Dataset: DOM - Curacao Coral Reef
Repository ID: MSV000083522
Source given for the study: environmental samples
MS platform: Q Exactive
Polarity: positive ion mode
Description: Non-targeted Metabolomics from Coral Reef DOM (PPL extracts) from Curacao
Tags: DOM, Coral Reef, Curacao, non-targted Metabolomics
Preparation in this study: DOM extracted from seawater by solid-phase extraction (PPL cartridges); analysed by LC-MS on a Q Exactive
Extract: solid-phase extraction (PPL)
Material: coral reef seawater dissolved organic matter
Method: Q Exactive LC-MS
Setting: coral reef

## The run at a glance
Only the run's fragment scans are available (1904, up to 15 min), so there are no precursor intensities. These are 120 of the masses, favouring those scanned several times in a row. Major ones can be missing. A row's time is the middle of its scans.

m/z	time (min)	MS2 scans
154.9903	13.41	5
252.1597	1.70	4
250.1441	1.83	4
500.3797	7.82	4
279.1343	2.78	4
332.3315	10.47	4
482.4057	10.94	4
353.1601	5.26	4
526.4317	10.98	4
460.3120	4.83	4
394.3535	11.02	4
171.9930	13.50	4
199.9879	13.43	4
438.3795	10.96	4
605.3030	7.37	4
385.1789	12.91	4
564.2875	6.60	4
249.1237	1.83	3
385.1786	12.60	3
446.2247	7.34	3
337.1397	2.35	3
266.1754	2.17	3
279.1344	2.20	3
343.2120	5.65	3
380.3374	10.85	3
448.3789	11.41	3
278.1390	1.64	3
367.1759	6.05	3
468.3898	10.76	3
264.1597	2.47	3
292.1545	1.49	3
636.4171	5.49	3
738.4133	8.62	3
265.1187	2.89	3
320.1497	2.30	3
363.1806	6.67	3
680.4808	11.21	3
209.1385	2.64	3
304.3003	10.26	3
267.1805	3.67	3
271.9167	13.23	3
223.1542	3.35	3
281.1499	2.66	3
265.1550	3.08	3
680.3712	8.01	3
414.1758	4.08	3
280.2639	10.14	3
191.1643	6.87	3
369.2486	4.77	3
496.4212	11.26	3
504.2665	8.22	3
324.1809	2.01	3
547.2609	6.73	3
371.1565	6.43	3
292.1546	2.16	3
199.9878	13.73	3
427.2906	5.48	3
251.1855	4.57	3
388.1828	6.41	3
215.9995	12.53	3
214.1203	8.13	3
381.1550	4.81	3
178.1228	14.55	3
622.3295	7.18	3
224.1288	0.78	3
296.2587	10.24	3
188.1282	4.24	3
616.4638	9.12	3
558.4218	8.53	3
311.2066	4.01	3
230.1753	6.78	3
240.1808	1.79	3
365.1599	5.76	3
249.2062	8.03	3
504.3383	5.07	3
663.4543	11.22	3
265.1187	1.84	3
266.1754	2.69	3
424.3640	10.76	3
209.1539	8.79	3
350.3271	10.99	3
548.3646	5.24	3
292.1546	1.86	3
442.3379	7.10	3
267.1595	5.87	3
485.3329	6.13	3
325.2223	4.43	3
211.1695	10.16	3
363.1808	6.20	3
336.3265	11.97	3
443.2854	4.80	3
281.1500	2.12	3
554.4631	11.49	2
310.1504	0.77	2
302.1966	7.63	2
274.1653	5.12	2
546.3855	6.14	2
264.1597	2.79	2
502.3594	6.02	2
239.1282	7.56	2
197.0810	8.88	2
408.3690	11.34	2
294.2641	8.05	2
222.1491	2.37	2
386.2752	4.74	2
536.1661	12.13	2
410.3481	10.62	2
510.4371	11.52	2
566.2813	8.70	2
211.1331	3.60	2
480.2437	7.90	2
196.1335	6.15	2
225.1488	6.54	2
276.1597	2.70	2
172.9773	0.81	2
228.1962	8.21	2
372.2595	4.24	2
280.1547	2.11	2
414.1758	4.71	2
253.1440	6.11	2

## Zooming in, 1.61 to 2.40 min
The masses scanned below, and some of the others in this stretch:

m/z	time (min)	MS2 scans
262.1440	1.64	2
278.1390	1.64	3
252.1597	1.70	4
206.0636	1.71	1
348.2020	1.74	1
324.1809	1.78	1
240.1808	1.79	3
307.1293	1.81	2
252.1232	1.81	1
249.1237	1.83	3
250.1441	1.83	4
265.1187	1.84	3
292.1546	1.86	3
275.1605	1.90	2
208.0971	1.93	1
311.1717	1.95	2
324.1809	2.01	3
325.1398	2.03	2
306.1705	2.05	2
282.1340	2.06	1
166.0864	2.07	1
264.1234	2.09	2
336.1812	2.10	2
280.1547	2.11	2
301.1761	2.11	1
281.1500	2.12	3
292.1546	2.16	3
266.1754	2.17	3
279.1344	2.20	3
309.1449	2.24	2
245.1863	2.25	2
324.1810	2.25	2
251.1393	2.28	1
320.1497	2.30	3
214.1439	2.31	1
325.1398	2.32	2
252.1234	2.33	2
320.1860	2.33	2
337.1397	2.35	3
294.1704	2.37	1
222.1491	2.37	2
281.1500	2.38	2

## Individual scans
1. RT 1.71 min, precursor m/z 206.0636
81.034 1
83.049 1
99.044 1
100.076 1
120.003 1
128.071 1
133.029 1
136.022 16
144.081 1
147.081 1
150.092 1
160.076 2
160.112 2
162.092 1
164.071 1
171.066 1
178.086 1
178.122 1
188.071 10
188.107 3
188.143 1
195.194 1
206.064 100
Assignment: By mass alone: 144.081 C10H10N+. No formula scored well. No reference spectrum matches.

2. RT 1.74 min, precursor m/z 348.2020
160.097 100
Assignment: Tentative composition C16H30NO7+. This ion alone may not settle the call.
Peaks:
160.097 = C7H14NO3+

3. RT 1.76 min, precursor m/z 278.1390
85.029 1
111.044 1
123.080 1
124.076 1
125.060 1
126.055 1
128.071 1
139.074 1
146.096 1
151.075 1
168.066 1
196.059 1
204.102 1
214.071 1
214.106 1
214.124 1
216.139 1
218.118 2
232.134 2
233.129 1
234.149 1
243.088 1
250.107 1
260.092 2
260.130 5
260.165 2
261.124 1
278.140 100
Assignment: Ion C15H20NO4+, likely [M+H]+ of C15H19NO4; structure open.
Peaks:
278.140 = C15H20NO4+ (precursor)
250.107 = C13H16NO4+
234.149 = C14H20NO2+
232.134 = C14H18NO2+
218.118 = C13H16NO2+
216.139 = C14H18NO+
204.102 = C12H14NO2+
168.066 = C8H10NO3+
151.075 = C9H11O2+
146.096 = C10H12N+
128.071 = C6H10NO2+
126.055 = C6H8NO2+
125.060 = C7H9O2+
124.076 = C7H10NO+
123.080 = C8H11O+
111.044 = C6H7O2+
85.029 = C4H5O2+

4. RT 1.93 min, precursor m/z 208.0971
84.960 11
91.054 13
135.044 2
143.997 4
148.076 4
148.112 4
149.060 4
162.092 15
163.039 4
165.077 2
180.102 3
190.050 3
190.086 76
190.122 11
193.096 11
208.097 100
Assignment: Ion C11H14NO3+, likely [M+H]+ of C11H13NO3; structure open.
Peaks:
208.097 = C11H14NO3+ (precursor)
190.086 = C11H12NO2+
163.039 = C9H7O3+
162.092 = C10H12NO+
149.060 = C9H9O2+
148.076 = C9H10NO+
91.054 = C7H7+

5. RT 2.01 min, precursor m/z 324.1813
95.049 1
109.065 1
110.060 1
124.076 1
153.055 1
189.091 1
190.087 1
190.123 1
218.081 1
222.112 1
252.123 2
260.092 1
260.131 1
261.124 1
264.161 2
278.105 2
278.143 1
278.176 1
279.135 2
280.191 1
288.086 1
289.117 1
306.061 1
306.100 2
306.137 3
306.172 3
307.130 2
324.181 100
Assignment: Tentative composition C17H26NO5+. A better scan would help confirm this.

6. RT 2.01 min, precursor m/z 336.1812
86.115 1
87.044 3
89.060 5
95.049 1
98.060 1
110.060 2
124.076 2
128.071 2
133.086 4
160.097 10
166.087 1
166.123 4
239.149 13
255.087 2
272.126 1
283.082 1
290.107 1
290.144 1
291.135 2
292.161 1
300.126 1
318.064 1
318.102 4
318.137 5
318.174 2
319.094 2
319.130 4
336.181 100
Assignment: Tentative composition C18H26NO5+. A better scan would help confirm this.

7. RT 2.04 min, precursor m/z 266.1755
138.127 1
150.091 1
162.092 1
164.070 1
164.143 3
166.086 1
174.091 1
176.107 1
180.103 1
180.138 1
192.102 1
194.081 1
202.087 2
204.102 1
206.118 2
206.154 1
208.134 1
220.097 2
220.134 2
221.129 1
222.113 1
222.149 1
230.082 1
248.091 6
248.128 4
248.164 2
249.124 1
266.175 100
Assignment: Tentative composition C15H24NO3+.

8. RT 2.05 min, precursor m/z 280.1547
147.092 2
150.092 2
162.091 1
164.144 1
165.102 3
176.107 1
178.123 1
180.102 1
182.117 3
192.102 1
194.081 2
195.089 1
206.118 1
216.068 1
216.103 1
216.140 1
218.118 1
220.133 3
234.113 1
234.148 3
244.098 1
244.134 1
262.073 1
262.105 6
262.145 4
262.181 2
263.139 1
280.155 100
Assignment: Tentative composition C15H22NO4+.
Peaks:
280.155 = C15H22NO4+ (precursor)
262.145 = C15H20NO3+
244.134 = C15H18NO2+
234.148 = C14H20NO2+
234.113 = C13H16NO3+
220.133 = C13H18NO2+
218.118 = C13H16NO2+
216.103 = C13H14NO2+
206.118 = C12H16NO2+
195.089 = C10H13NO3+•
194.081 = C10H12NO3+
192.102 = C11H14NO2+
182.117 = C10H16NO2+
180.102 = C10H14NO2+
178.123 = C11H16NO+
176.107 = C11H14NO+
164.144 = C11H18N+
162.091 = C10H12NO+
150.092 = C9H12NO+

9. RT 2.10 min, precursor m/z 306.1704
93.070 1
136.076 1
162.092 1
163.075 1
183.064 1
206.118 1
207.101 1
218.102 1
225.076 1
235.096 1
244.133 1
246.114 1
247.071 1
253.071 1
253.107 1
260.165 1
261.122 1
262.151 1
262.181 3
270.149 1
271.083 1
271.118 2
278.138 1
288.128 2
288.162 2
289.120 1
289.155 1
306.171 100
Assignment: Composition C17H24NO4+; not identified further.

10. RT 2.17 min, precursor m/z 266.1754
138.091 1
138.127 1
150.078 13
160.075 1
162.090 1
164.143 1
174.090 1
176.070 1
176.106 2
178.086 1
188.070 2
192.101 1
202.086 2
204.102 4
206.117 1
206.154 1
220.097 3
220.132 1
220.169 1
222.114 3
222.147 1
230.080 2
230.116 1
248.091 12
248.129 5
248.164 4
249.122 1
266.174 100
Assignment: Losses from the precursor: H2O to 248.164. By mass alone: 164.143 C11H18N+, 138.091 C8H12NO+. No formula scored well. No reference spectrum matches.

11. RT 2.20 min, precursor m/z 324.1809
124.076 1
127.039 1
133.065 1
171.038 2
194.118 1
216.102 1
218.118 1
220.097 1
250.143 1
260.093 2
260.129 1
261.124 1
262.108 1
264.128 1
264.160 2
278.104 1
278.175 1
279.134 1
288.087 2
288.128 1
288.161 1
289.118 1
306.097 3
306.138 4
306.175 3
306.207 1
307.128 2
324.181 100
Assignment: Tentative composition C17H26NO5+. A better scan would help confirm this.

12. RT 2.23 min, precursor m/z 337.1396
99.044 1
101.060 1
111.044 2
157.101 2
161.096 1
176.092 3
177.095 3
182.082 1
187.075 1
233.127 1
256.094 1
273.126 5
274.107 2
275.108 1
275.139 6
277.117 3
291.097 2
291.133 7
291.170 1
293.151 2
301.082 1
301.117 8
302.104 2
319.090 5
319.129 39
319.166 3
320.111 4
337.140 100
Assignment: Ion C16H21N2O6+, likely [M+H]+ of C16H20N2O6; structure open.
Peaks:
337.140 = C16H21N2O6+ (precursor)
319.129 = C16H19N2O5+
293.151 = C15H21N2O4+
291.097 = C14H15N2O5+
277.117 = C14H17N2O4+
275.139 = C15H19N2O3+
274.107 = C15H16NO4+
176.092 = C7H14NO4+
157.101 = C12H13+
111.044 = C6H7O2+

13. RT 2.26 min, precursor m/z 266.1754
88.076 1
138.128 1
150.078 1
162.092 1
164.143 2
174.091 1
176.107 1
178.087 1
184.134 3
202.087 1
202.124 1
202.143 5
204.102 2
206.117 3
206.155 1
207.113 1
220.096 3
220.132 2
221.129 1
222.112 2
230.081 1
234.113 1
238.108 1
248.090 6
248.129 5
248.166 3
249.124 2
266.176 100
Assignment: Tentative composition C15H24NO3+.

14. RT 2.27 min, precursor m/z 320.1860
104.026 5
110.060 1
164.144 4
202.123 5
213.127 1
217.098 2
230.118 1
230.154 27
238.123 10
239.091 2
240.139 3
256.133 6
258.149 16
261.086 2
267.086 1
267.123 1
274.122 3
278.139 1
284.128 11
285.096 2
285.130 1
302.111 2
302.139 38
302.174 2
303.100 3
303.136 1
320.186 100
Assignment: Composition C18H26NO4+; not identified further. A better scan would help confirm this.
Peaks:
320.186 = C18H26NO4+ (precursor)
258.149 = C16H20NO2+
256.133 = C16H18NO2+
240.139 = C16H18NO+
238.123 = C16H16NO+
230.154 = C15H20NO+
202.123 = C13H16NO+
164.144 = C11H18N+
104.026 = C7H4O+•

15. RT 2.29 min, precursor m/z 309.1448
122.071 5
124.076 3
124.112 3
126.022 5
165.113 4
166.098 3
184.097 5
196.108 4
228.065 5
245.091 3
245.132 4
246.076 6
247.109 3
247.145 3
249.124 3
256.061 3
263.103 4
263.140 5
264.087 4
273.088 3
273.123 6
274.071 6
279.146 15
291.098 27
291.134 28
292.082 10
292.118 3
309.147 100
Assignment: Losses from the precursor: H2O to 291.134, 2 H2O to 273.123, CH2O2 to 263.140, C2H6O to 263.103. By mass alone: 166.098 C8H12N3O+, 165.113 C8H13N4+, 124.112 C8H14N+, 124.076 C7H10NO+, 122.071 C6H8N3+. No formula scored well. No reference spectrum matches.

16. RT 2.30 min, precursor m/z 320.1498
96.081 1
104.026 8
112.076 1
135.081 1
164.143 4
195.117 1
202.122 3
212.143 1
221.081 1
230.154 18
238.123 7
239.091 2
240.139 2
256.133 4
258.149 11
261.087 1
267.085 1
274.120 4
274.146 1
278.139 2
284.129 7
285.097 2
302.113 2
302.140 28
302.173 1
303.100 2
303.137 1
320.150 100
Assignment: Ion C17H22NO5+, likely [M+H]+ of C17H21NO5; structure open.
Peaks:
320.150 = C17H22NO5+ (precursor)
284.129 = C17H18NO3+
278.139 = C15H20NO4+
274.120 = C16H18O4+•
258.149 = C16H20NO2+
256.133 = C16H18NO2+
240.139 = C16H18NO+
239.091 = C12H15O5+
238.123 = C16H16NO+
230.154 = C15H20NO+
221.081 = C12H13O4+
202.122 = C13H16NO+
164.143 = C11H18N+
104.026 = C7H4O+•

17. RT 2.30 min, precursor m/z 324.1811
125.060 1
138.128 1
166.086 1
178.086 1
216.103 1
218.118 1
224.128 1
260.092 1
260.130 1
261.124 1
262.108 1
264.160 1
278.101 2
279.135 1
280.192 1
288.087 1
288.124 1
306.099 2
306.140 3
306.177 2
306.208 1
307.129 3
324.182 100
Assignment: Tentative composition C17H26NO5+. A better scan would help confirm this.

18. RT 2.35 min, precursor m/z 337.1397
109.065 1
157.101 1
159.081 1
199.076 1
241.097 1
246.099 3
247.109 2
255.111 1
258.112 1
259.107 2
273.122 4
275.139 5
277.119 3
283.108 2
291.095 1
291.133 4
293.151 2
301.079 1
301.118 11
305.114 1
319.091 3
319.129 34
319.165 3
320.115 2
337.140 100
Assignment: Ion C16H21N2O6+, likely [M+H]+ of C16H20N2O6; structure open.
Peaks:
337.140 = C16H21N2O6+ (precursor)
319.129 = C16H19N2O5+
301.118 = C16H17N2O4+
291.133 = C15H19N2O4+
283.108 = C16H15N2O3+
275.139 = C15H19N2O3+
273.122 = C12H19NO6+•
259.107 = C14H15N2O3+
241.097 = C14H13N2O2+

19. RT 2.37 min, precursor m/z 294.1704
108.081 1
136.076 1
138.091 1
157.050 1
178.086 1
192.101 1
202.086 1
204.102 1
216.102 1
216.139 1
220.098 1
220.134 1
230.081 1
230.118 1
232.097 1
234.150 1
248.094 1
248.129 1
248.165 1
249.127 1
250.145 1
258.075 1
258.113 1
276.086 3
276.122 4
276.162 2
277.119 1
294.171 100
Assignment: Tentative composition C16H24NO4+.
Peaks:
294.171 = C16H24NO4+ (precursor)
248.165 = C15H22NO2+
248.129 = C14H18NO3+
234.150 = C14H20NO2+
232.097 = C13H14NO3+
230.118 = C14H16NO2+
220.134 = C13H18NO2+
216.139 = C14H18NO+
216.102 = C13H14NO2+
204.102 = C12H14NO2+
192.101 = C11H14NO2+
178.086 = C10H12NO2+
157.050 = C7H9O4+
138.091 = C8H12NO+
136.076 = C8H10NO+
108.081 = C7H10N+

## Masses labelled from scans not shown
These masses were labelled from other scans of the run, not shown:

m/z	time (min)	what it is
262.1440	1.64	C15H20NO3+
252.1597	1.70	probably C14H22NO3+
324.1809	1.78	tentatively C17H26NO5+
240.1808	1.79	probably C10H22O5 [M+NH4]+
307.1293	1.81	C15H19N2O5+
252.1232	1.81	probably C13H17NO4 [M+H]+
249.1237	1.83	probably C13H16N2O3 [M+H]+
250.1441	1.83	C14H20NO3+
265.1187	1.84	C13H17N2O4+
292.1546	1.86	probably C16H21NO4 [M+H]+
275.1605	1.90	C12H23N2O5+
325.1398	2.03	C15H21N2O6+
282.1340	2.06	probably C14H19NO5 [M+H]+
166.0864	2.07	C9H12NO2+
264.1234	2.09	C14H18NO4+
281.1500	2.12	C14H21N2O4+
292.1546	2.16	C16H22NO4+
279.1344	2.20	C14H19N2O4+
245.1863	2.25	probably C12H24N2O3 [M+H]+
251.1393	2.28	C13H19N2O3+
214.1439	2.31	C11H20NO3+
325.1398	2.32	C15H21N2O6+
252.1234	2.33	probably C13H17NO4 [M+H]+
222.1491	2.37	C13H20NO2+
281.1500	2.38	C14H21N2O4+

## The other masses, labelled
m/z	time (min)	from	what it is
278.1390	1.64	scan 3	probably C15H19NO4 [M+H]+
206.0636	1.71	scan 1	unknown
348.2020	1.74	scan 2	tentatively C16H30NO7+
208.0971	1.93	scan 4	probably C11H13NO3 [M+H]+
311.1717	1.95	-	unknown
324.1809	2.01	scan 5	tentatively C17H26NO5+
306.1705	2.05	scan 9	probably C17H24NO4+
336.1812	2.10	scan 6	tentatively C18H26NO5+
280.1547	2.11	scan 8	tentatively C15H22NO4+
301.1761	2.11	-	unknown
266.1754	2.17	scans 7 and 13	tentatively C15H24NO3+
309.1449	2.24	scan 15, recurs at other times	unknown (perhaps background, or a peak's tail)
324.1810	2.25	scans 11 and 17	tentatively C17H26NO5+
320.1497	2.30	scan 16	probably C17H21NO5 [M+H]+
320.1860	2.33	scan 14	probably C18H26NO4+
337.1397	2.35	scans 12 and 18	probably C16H20N2O6 [M+H]+
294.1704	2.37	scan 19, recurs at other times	tentatively C16H24NO4+ (perhaps background, or a peak's tail)